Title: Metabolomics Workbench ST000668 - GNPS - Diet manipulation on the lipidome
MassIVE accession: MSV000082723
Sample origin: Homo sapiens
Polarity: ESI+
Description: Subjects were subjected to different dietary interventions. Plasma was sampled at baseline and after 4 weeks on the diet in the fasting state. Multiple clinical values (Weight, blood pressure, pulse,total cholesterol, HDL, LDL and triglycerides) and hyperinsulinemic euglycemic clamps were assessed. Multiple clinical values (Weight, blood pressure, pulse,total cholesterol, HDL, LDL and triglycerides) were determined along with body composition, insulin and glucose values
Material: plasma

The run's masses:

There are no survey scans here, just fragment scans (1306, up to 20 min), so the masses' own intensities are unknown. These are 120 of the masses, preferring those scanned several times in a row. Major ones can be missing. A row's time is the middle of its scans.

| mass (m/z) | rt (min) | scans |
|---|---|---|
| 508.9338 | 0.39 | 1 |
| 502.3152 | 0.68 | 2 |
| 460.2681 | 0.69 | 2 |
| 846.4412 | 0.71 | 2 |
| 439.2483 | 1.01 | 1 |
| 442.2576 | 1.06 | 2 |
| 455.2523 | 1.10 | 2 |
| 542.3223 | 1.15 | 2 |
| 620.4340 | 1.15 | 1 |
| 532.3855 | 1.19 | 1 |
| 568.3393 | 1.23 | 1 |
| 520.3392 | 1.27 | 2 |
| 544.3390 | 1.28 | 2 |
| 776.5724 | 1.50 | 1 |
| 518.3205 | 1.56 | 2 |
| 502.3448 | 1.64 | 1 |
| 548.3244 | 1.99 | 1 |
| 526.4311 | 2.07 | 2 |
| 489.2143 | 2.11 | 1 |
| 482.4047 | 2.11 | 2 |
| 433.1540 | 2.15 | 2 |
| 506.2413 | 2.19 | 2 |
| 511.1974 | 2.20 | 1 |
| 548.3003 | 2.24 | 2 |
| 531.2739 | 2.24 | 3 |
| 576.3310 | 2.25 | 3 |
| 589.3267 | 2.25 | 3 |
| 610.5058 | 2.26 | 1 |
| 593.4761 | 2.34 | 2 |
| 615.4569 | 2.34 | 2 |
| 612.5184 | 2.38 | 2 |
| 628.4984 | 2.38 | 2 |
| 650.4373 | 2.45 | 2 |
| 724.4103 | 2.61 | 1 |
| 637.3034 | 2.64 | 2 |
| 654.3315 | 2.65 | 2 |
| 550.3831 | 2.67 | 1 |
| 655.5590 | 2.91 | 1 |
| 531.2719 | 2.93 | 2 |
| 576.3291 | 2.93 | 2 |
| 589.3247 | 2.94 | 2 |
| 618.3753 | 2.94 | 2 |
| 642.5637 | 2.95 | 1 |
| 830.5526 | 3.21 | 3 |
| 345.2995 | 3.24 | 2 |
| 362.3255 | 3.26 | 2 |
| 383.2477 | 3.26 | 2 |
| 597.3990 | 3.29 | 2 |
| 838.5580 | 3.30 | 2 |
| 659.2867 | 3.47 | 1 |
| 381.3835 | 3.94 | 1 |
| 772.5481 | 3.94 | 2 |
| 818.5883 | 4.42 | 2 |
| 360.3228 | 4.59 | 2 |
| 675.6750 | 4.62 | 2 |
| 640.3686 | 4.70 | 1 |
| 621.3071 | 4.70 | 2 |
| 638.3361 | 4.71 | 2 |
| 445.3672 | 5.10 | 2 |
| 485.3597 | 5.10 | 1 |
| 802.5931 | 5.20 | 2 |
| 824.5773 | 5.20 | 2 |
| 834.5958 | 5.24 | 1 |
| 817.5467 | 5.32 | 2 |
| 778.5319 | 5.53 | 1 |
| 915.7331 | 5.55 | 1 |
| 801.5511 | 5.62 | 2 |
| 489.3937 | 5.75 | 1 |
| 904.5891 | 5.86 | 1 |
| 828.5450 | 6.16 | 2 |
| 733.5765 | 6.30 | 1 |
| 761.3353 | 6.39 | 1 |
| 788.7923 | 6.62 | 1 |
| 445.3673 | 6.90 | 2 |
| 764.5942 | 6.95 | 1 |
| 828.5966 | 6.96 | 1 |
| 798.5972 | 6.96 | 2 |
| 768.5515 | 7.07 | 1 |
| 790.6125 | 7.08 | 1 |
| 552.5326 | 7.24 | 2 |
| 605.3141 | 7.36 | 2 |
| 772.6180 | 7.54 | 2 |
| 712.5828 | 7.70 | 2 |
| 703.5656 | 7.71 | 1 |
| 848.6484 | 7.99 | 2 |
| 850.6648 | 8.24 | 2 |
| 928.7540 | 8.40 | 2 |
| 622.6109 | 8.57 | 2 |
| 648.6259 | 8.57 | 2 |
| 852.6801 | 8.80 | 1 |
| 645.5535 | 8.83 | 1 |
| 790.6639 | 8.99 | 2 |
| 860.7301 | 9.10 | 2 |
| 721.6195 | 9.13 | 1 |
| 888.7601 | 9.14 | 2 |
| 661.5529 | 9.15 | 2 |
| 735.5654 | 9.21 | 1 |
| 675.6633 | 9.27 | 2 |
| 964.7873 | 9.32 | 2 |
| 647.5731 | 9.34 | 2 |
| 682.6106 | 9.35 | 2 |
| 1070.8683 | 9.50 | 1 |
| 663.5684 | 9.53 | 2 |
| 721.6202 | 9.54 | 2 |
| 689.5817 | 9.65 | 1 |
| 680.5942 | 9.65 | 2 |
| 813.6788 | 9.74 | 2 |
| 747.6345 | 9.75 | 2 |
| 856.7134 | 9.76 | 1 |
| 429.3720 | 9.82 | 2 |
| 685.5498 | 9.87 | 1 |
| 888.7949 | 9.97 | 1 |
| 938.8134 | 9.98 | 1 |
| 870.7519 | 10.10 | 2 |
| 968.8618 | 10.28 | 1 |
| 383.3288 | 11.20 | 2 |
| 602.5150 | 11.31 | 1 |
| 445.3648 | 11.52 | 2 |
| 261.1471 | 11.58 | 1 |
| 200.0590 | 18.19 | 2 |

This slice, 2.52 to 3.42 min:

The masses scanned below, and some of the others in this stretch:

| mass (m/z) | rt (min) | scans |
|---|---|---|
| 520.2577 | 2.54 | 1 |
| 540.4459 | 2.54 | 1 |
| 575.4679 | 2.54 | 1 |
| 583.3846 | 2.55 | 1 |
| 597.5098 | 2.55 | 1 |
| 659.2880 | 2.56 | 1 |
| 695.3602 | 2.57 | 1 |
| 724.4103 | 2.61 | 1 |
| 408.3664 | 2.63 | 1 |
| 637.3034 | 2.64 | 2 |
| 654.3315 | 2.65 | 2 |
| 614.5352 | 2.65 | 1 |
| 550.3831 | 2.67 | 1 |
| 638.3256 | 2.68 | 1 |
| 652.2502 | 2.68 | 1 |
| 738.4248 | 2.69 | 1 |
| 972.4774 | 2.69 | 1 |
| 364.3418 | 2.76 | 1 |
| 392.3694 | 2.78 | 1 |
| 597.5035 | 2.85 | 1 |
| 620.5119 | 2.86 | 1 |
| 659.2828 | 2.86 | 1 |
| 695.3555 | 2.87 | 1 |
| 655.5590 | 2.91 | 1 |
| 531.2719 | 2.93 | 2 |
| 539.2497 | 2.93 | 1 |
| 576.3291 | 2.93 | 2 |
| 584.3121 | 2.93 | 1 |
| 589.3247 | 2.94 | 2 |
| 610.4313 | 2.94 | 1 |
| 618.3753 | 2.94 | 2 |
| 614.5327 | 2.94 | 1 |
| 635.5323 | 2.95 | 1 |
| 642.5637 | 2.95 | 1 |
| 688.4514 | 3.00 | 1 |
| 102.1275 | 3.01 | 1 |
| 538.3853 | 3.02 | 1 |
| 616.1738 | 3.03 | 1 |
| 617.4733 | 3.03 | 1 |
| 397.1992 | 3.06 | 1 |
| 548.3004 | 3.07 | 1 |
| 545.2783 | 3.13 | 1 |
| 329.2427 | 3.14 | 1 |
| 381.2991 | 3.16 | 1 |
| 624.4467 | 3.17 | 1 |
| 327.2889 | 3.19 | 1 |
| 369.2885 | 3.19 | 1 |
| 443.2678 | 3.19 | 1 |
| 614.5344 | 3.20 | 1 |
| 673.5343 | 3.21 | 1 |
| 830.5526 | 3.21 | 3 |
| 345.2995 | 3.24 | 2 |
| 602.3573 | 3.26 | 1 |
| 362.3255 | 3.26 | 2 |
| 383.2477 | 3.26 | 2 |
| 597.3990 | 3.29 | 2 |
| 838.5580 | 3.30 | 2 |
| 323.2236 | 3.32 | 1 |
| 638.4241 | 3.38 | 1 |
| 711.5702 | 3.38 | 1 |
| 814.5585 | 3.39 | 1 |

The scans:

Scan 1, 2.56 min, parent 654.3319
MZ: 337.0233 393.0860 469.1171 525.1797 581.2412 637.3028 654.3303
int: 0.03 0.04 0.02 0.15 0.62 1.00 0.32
[M+NH4]+ of C33H50O8P2; best candidate, uncertain: CC(C)(C)c1ccc(OP2(=O)OCC3(CO2)COP(=O)(Oc2ccc(C(C)(C)C)cc2C(C)(C)C)OC3)c(C(C)(C)C)c1.
Annotated peaks:
m/z 525.1797 C25H35O8P2+
m/z 581.2412 C29H43O8P2+ loss of C4H11N
m/z 637.3028 C33H51O8P2+ loss of NH3
m/z 654.3303 C33H54NO8P2+ (precursor)
Ranked candidates for C33H50O8P2 [M+NH4]+:
CC(C)(C)c1ccc(OP2(=O)OCC3(CO2)COP(=O)(Oc2ccc(C(C)(C)C)cc2C(C)(C)C)OC3)c(C(C)(C)C)c1: 63%
other: 37%

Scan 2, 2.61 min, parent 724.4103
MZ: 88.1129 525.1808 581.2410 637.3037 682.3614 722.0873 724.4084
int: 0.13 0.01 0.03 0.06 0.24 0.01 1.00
Mass differences fit C3H6 to 682.3614. Fragments with one fitting formula: 88.1129 C5H14N+. Formula candidates: C34H62NO15+ 0.28.

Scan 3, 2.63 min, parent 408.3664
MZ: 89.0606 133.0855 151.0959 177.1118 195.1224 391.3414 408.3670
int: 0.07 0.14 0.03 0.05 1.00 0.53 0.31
[M+NH4]+ of C22H46O5; a weak lead is 2-[2-[2-(2-tetradecoxyethoxy)ethoxy]ethoxy]ethanol, CCCCCCCCCCCCCCOCCOCCOCCOCCO or something close to it.
Annotated peaks:
m/z 195.1224 C8H19O5+
m/z 391.3414 C22H47O5+ loss of NH3
m/z 408.3670 C22H50NO5+ (precursor)

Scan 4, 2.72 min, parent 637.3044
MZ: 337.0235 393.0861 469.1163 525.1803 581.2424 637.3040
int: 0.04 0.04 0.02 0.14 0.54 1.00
Appears at about the same time as scan 1, and together they fit one molecule, C33H50O8P2, as [M+NH4]+ there and [M+H]+ here. The ion is then C33H51O8P2+.
Annotated peaks:
m/z 393.0861 C15H23O8P2+
m/z 469.1163 C21H27O8P2+
m/z 525.1803 C25H35O8P2+
m/z 581.2424 C29H43O8P2+ loss of C4H8
m/z 637.3040 C33H51O8P2+ (precursor)

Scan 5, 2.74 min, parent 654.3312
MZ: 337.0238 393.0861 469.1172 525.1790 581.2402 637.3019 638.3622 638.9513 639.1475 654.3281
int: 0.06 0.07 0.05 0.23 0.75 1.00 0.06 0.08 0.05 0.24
[M+NH4]+ of C33H50O8P2; best candidate, uncertain: CC(C)(C)c1ccc(OP2(=O)OCC3(CO2)COP(=O)(Oc2ccc(C(C)(C)C)cc2C(C)(C)C)OC3)c(C(C)(C)C)c1.
Annotated peaks:
m/z 393.0861 C15H23O8P2+
m/z 469.1172 C21H27O8P2+
m/z 525.1790 C25H35O8P2+
m/z 581.2402 C29H43O8P2+ loss of C4H11N
m/z 637.3019 C33H51O8P2+ loss of NH3
m/z 654.3281 C33H54NO8P2+ (precursor)
Ranked candidates for C33H50O8P2 [M+NH4]+:
CC(C)(C)c1ccc(OP2(=O)OCC3(CO2)COP(=O)(Oc2ccc(C(C)(C)C)cc2C(C)(C)C)OC3)c(C(C)(C)C)c1: 63%
other: 37%

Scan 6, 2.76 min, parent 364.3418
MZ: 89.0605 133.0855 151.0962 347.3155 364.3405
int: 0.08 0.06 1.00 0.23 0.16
Likely 2-[2-(2-tetradecoxyethoxy)ethoxy]ethanol, CCCCCCCCCCCCCCOCCOCCOCCO or a close isomer (C20H42O4, [M+NH4]+). Class: Organooxygen compounds.
Annotated peaks:
m/z 151.0962 C6H15O4+
m/z 347.3155 C20H43O4+ loss of NH3
m/z 364.3405 C20H46NO4+ (precursor)

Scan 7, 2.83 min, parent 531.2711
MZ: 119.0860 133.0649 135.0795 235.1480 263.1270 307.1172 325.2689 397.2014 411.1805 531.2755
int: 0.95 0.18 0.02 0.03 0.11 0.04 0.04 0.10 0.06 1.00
Fragments with one fitting formula: 119.0860 C9H11+. Formula candidates: C33H39O6+ 0.38.

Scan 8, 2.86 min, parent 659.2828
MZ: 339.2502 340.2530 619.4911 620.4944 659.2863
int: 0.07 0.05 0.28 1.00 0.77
Ion formula probably C33H50NaO8P2+. This ion alone may not settle the call. Much of the strong signal is not assigned to this ion.

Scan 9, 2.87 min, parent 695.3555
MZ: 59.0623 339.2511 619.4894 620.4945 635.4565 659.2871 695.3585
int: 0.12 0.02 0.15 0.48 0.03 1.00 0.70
Ion formula probably C35H57N2O8P2+. This ion alone may not settle the call. Much of the strong signal is not assigned to this ion.

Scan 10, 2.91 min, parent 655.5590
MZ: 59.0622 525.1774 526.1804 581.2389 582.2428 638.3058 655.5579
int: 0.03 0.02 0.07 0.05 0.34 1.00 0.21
Ion formula probably C38H75N2O6+. This ion alone may not settle the call. Much of the strong signal is not assigned to this ion.

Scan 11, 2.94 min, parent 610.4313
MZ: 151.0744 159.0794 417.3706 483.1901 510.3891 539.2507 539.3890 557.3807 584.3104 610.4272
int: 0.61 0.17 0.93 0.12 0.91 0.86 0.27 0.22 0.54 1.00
Ion C34H60NO8+, likely [M+NH4]+ of C34H56O8; structure open. Class: Prenol lipids.
Annotated peaks:
m/z 151.0744 C9H11O2+
m/z 159.0794 C11H11O+
m/z 417.3706 C28H49O2+
m/z 510.3891 C30H54O6+•
m/z 557.3807 C34H53O6+ loss of 2 H2O + NH3
m/z 610.4272 C34H60NO8+ (precursor)
Ranked candidates for C34H56O8 [M+NH4]+:
Cc1c(OC2OC(C(=O)O)C(O)C(O)C2O)cc2c(c1C)OC(C)(CCCC(C)CCCC(C)CCCC(C)C)CC2 (in silico): 12%
other: 88%

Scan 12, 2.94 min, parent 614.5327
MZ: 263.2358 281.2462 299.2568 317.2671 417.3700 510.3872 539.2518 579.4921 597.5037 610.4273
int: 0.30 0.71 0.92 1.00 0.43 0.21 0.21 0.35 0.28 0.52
Ion formula C36H72NO6+; adduct and structure open.
Annotated peaks:
m/z 263.2358 C18H31O+
m/z 281.2462 C18H33O2+
m/z 299.2568 C18H35O3+
m/z 317.2671 C18H37O4+
m/z 597.5037 C36H69O6+ loss of NH3

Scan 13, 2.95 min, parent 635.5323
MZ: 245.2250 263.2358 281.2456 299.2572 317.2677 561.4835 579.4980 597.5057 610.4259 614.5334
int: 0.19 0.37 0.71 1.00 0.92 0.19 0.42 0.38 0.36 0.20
Formula candidates: C38H71N2O5+ 0.18.

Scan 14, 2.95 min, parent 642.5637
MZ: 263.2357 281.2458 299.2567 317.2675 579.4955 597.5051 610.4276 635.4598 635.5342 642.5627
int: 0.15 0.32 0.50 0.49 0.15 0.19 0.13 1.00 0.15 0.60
Ion formula probably C38H76NO6+.
Annotated peaks:
m/z 263.2357 C18H31O+
m/z 281.2458 C18H33O2+
m/z 299.2567 C18H35O3+
m/z 317.2675 C18H37O4+
m/z 579.4955 C36H67O5+
m/z 597.5051 C36H69O6+ loss of C2H7N
m/z 642.5627 C38H76NO6+ (precursor)

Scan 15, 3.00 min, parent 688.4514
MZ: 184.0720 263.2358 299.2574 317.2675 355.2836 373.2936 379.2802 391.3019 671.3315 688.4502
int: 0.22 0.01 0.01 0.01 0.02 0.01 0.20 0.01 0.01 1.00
A weak lead: PS 30:1, C36H68NO10P, [M+H-H2O]+.
Annotated peaks:
m/z 184.0720 C5H15NO4P+
m/z 263.2358 C18H31O+
m/z 299.2574 C18H35O3+
m/z 317.2675 C18H37O4+
m/z 355.2836 C21H39O4+
m/z 373.2936 C21H41O5+
m/z 688.4502 C36H67NO9P+ (precursor)

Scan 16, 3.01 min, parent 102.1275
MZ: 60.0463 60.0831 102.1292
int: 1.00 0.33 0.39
Ion formula probably C6H16N+. Much of the strong signal is not assigned to this ion.

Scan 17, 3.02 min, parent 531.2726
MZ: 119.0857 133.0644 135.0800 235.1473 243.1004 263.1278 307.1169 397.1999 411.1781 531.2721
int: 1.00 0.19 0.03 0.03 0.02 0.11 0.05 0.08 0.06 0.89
Ion formula probably C33H39O6+. This ion alone may not settle the call.
Annotated peaks:
m/z 119.0857 C9H11+
m/z 133.0644 C9H9O+
m/z 263.1278 C15H19O4+
m/z 307.1169 C16H19O6+
m/z 397.1999 C24H29O5+
m/z 411.1781 C24H27O6+
m/z 531.2721 C33H39O6+ (precursor)

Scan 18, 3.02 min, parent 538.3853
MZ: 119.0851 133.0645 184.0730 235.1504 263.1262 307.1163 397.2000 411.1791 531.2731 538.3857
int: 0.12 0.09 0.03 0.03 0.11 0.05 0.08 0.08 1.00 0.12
Ion formula C27H57NO7P+; adduct and structure open. Much of the strong signal is not assigned to this ion.

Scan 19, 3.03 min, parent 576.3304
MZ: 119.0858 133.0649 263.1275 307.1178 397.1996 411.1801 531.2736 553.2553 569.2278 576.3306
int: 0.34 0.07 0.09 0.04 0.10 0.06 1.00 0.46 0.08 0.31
Mass differences fit C2H7N to 531.2736. Fragments with one fitting formula: 119.0858 C9H11+.

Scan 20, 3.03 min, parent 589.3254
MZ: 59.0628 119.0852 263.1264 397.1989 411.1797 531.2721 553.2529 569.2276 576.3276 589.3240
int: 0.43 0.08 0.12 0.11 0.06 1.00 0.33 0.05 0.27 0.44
Ion formula probably C35H45N2O6+. This ion alone may not settle the call.
Annotated peaks:
m/z 119.0852 C9H11+
m/z 263.1264 C15H19O4+
m/z 397.1989 C24H29O5+
m/z 411.1797 C24H27O6+
m/z 531.2721 C33H39O6+ loss of C2H6N2
m/z 589.3240 C35H45N2O6+ (precursor)

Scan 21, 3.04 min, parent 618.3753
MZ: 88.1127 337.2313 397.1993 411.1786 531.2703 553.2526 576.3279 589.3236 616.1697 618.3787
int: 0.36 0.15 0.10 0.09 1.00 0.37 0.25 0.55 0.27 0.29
Mass differences fit C3H6 to 576.3279. Fragments with one fitting formula: 88.1127 C5H14N+.

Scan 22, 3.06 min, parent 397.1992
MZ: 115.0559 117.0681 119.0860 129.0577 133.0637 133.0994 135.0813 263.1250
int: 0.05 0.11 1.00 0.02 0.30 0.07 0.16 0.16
Ion formula probably C24H29O5+. The call may need more than this one scan.
Annotated peaks:
m/z 119.0860 C9H11+
m/z 133.0637 C9H9O+

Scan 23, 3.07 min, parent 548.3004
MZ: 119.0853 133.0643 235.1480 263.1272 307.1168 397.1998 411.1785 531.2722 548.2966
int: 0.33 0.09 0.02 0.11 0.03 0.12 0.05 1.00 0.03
Ion C33H42NO6+, likely [M+NH4]+ of C33H38O6; structure open.
Annotated peaks:
m/z 119.0853 C9H11+
m/z 133.0643 C9H9O+
m/z 263.1272 C15H19O4+
m/z 397.1998 C24H29O5+
m/z 411.1785 C24H27O6+
m/z 531.2722 C33H39O6+ loss of NH3
m/z 548.2966 C33H42NO6+ (precursor)

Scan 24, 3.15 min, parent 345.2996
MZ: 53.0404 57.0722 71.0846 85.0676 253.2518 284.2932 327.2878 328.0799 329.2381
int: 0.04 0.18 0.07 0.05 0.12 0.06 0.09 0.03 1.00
Ion formula C20H41O4+; adduct and structure open. Much of the strong signal is not assigned to this ion.

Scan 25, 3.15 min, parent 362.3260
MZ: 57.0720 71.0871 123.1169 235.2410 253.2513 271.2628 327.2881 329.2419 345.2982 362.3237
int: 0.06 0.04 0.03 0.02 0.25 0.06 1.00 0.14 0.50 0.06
Likely the lipid MG 17:0 (C20H40O4, [M+NH4]+).
Annotated peaks:
m/z 253.2513 C17H33O+
m/z 271.2628 C17H35O2+ loss of C3H9NO2
m/z 327.2881 C20H39O3+ loss of H2O + NH3
m/z 345.2982 C20H41O4+ loss of NH3
m/z 362.3237 C20H44NO4+ (precursor)

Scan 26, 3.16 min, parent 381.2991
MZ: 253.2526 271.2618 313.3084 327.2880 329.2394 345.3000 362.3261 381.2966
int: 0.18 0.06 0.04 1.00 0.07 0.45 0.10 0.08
A weak lead: MG 18:0, C21H42O4, [M+Na]+.
Annotated peaks:
m/z 253.2526 C17H33O+
m/z 271.2618 C17H35O2+
m/z 327.2880 C20H39O3+ loss of CH3NaO
m/z 345.3000 C20H41O4+ loss of CHNa
m/z 381.2966 C21H42NaO4+ (precursor)

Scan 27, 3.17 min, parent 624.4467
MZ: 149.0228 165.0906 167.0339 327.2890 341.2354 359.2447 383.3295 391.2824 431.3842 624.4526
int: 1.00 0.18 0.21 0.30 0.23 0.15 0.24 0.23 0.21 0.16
Ion formula probably C35H62NO8+. A better scan would help confirm this.
Annotated peaks:
m/z 149.0228 C8H5O3+
m/z 165.0906 C10H13O2+
m/z 167.0339 C8H7O4+
m/z 327.2890 C20H39O3+
m/z 341.2354 C22H31NO2+•
m/z 359.2447 C22H33NO3+•
m/z 383.3295 C27H43O+
m/z 391.2824 C24H39O4+
m/z 624.4526 C35H62NO8+ (precursor)

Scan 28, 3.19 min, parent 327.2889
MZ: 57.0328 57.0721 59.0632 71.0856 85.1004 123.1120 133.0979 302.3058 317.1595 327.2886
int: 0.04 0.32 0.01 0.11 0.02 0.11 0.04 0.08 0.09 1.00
Elutes with scan 25, and together they fit one molecule, C20H40O4, as [M+NH4]+ there and [M+H-H2O]+ here. The ion is then C20H39O3+.

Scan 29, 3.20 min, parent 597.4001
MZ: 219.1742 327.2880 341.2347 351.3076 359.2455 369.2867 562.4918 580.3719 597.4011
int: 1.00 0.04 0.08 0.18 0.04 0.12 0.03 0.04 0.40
[M+NH4]+ of C34H49N3O5; best candidate, uncertain: Cn1c(=O)n(Cc2cc(C(C)(C)C)c(O)c(C(C)(C)C)c2)c(=O)n(Cc2cc(C(C)(C)C)c(O)c(C(C)(C)C)c2)c1=O. Class: Benzene and substituted derivatives.
Annotated peaks:
m/z 219.1742 C15H23O+
m/z 597.4011 C34H53N4O5+ (precursor)
Ranked candidates for C34H49N3O5 [M+NH4]+:
Cn1c(=O)n(Cc2cc(C(C)(C)C)c(O)c(C(C)(C)C)c2)c(=O)n(Cc2cc(C(C)(C)C)c(O)c(C(C)(C)C)c2)c1=O: 63%
other: 37%

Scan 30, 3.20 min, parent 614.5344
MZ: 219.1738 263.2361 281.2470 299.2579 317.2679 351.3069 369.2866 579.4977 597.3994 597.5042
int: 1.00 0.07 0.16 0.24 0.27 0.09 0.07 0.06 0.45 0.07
Ion formula probably C36H72NO6+. A better scan would help confirm this.
Annotated peaks:
m/z 219.1738 C15H23O+
m/z 263.2361 C18H31O+
m/z 281.2470 C18H33O2+
m/z 299.2579 C18H35O3+
m/z 317.2679 C18H37O4+
m/z 579.4977 C36H67O5+ loss of H2O + NH3
m/z 597.5042 C36H69O6+ loss of NH3

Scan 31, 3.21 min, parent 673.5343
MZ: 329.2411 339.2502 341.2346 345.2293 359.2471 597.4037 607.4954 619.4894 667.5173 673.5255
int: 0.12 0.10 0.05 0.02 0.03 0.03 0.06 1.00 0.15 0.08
Formula candidates: C37H73N2O8+ 0.14.

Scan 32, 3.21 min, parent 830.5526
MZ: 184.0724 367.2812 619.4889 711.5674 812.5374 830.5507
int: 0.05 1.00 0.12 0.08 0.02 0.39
Ion formula probably C44H81NO11P+. A better scan would help confirm this.
Annotated peaks:
m/z 184.0724 C5H15NO4P+
m/z 367.2812 C22H39O4+
m/z 619.4889 C38H67O6+
m/z 711.5674 C42H80O6P+
m/z 830.5507 C44H81NO11P+ (precursor)

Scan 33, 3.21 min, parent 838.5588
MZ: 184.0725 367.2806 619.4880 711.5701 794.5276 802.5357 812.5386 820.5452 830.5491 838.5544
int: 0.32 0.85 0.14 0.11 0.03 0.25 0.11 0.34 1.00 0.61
Ion formula probably C46H81NO10P+. A better scan would help confirm this.

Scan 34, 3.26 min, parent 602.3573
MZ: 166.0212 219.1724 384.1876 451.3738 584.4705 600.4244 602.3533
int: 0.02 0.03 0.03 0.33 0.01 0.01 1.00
Comes out with scan 29, and the two masses fit one molecule, C34H49N3O5, as [M+NH4]+ there and [M+Na]+ here. The ion is then C34H49N3NaO5+.

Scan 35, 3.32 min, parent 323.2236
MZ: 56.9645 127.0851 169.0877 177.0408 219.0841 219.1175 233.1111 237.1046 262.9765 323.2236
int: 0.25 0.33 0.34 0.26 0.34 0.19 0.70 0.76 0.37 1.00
Not annotated.

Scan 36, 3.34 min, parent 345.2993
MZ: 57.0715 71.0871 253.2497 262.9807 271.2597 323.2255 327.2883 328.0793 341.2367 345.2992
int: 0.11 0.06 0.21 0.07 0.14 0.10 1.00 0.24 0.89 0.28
Comes out with scan 25, and the two masses fit one molecule, C20H40O4, as [M+NH4]+ there and [M+H]+ here. Likely the lipid MG 17:0 (C20H40O4, [M+H]+). Much of the strong signal is not assigned to this ion.

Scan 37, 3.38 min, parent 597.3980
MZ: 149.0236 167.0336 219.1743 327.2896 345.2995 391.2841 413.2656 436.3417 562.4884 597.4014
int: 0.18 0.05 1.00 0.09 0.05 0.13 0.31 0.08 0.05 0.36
[M+NH4]+ of C34H49N3O5; best candidate, uncertain: Cn1c(=O)n(Cc2cc(C(C)(C)C)c(O)c(C(C)(C)C)c2)c(=O)n(Cc2cc(C(C)(C)C)c(O)c(C(C)(C)C)c2)c1=O.
Annotated peaks:
m/z 149.0236 C8H5O3+
m/z 167.0336 C8H7O4+
m/z 219.1743 C15H23O+
m/z 327.2896 C20H39O3+
m/z 413.2656 C26H37O4+
m/z 436.3417 C26H46NO4+
m/z 597.4014 C34H53N4O5+ (precursor)
Ranked candidates for C34H49N3O5 [M+NH4]+:
Cn1c(=O)n(Cc2cc(C(C)(C)C)c(O)c(C(C)(C)C)c2)c(=O)n(Cc2cc(C(C)(C)C)c(O)c(C(C)(C)C)c2)c1=O: 56%
other: 44%

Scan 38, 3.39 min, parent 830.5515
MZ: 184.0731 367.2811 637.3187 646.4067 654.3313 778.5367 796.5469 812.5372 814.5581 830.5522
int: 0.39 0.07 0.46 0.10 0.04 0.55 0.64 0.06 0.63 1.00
Ion C44H81NO11P+, likely [M+H]+ of C44H80NO11P; structure open.

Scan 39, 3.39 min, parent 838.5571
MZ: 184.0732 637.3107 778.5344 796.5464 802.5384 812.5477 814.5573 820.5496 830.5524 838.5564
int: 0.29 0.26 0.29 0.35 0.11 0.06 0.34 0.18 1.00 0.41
Ion formula probably C46H81NO10P+.

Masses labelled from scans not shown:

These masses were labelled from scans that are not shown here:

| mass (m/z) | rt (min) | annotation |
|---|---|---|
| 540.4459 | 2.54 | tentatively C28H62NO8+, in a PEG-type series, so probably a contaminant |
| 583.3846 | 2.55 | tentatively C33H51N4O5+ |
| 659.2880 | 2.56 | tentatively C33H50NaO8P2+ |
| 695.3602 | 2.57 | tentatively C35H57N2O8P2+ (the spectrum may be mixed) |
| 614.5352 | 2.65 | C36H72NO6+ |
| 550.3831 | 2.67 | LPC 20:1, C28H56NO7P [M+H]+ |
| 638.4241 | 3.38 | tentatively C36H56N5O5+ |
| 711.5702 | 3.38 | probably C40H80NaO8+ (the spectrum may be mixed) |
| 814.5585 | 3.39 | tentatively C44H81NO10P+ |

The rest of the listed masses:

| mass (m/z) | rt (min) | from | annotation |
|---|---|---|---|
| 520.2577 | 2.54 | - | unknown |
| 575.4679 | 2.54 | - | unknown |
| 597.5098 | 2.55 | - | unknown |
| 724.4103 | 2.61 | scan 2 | unknown |
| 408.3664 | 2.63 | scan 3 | tentatively 2-[2-[2-(2-tetradecoxyethoxy)ethoxy]ethoxy]ethanol or an isomer, C22H46O5 [M+NH4]+, usually a lab contaminant |
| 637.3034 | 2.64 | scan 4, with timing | probably [M+H]+ of the molecule that gives 654.3315 (C33H50O8P2), usually a lab contaminant |
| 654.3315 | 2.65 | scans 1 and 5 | tentatively CC(C)(C)c1ccc(OP2(=O)OCC3(CO2)COP(=O)(Oc2ccc(C(C)(C)C)cc2C(C)(C)C)OC3)c(C(C)(C)C)c1, C33H50O8P2 [M+NH4]+, usually a lab contaminant |
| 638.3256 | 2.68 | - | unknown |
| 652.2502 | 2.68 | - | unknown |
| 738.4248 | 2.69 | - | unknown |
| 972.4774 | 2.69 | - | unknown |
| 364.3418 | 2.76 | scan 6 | likely 2-[2-(2-tetradecoxyethoxy)ethoxy]ethanol or an isomer, C20H42O4 [M+NH4]+, usually a lab contaminant |
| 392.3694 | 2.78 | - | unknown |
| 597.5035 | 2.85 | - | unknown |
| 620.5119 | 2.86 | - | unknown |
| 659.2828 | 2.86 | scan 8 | tentatively C33H50NaO8P2+ (the spectrum may be mixed) |
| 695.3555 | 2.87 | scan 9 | tentatively C35H57N2O8P2+ (the spectrum may be mixed) |
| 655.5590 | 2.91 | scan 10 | tentatively C38H75N2O6+ (the spectrum may be mixed) |
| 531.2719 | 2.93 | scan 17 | tentatively C33H39O6+ |
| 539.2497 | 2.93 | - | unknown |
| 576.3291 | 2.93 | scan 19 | unknown |
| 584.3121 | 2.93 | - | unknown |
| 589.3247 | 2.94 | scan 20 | tentatively C35H45N2O6+ |
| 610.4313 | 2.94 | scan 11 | probably C34H56O8 [M+NH4]+ |
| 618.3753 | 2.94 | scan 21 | unknown |
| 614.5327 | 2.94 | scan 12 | C36H72NO6+ |
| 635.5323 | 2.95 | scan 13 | unknown |
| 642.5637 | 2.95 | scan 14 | tentatively C38H76NO6+ |
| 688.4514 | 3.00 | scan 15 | tentatively PS 30:1, C36H68NO10P [M+H-H2O]+ |
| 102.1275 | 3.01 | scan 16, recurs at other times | tentatively C6H16N+ (the spectrum may be mixed) (perhaps background, or a peak's tail) |
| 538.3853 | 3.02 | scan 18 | probably C27H57NO7P+ (the spectrum may be mixed) |
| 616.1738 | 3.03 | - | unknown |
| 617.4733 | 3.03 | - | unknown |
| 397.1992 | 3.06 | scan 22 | tentatively C24H29O5+ |
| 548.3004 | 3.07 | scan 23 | probably C33H38O6 [M+NH4]+ |
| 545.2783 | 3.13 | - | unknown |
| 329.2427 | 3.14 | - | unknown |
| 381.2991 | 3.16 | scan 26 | tentatively MG 18:0, C21H42O4 [M+Na]+ |
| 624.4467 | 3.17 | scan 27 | tentatively C35H62NO8+ |
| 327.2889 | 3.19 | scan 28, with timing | probably [M+H-H2O]+ of the molecule that gives 345.2995 (likely MG 17:0) |
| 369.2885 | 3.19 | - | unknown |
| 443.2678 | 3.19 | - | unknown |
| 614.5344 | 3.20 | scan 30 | tentatively C36H72NO6+ |
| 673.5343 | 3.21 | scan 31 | unknown |
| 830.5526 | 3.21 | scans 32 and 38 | probably C44H80NO11P [M+H]+ |
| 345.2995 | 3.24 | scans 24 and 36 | likely MG 17:0, C20H40O4 [M+H]+ (the spectrum may be mixed) |
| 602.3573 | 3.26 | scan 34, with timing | probably [M+Na]+ of the molecule that gives 597.3990 (C34H49N3O5), usually a lab contaminant |
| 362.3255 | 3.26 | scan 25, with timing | probably [M+NH4]+ of the molecule that gives 345.2995 (likely MG 17:0) |
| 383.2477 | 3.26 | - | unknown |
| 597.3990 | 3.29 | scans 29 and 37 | tentatively Cn1c(=O)n(Cc2cc(C(C)(C)C)c(O)c(C(C)(C)C)c2)c(=O)n(Cc2cc(C(C)(C)C)c(O)c(C(C)(C)C)c2)c1=O, C34H49N3O5 [M+NH4]+, usually a lab contaminant |
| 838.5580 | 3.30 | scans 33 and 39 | tentatively C46H81NO10P+ |
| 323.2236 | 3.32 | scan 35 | unknown |

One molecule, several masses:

- At 2.65 min, 2 masses probably come from one molecule, tentatively CC(C)(C)c1ccc(OP2(=O)OCC3(CO2)COP(=O)(Oc2ccc(C(C)(C)C)cc2C(C)(C)C)OC3)c(C(C)(C)C)c1 (C33H50O8P2), usually a lab contaminant: 654.3315 [M+NH4]+ and 637.3034 [M+H]+.
- At 3.24 min, 3 masses probably come from one molecule, likely MG 17:0 (C20H40O4): 345.2995 [M+H]+, 362.3255 [M+NH4]+ and 327.2889 [M+H-H2O]+.
- At 3.29 min, 2 masses probably come from one molecule, tentatively Cn1c(=O)n(Cc2cc(C(C)(C)C)c(O)c(C(C)(C)C)c2)c(=O)n(Cc2cc(C(C)(C)C)c(O)c(C(C)(C)C)c2)c1=O (C34H49N3O5), usually a lab contaminant: 597.3990 [M+NH4]+ and 602.3573 [M+Na]+.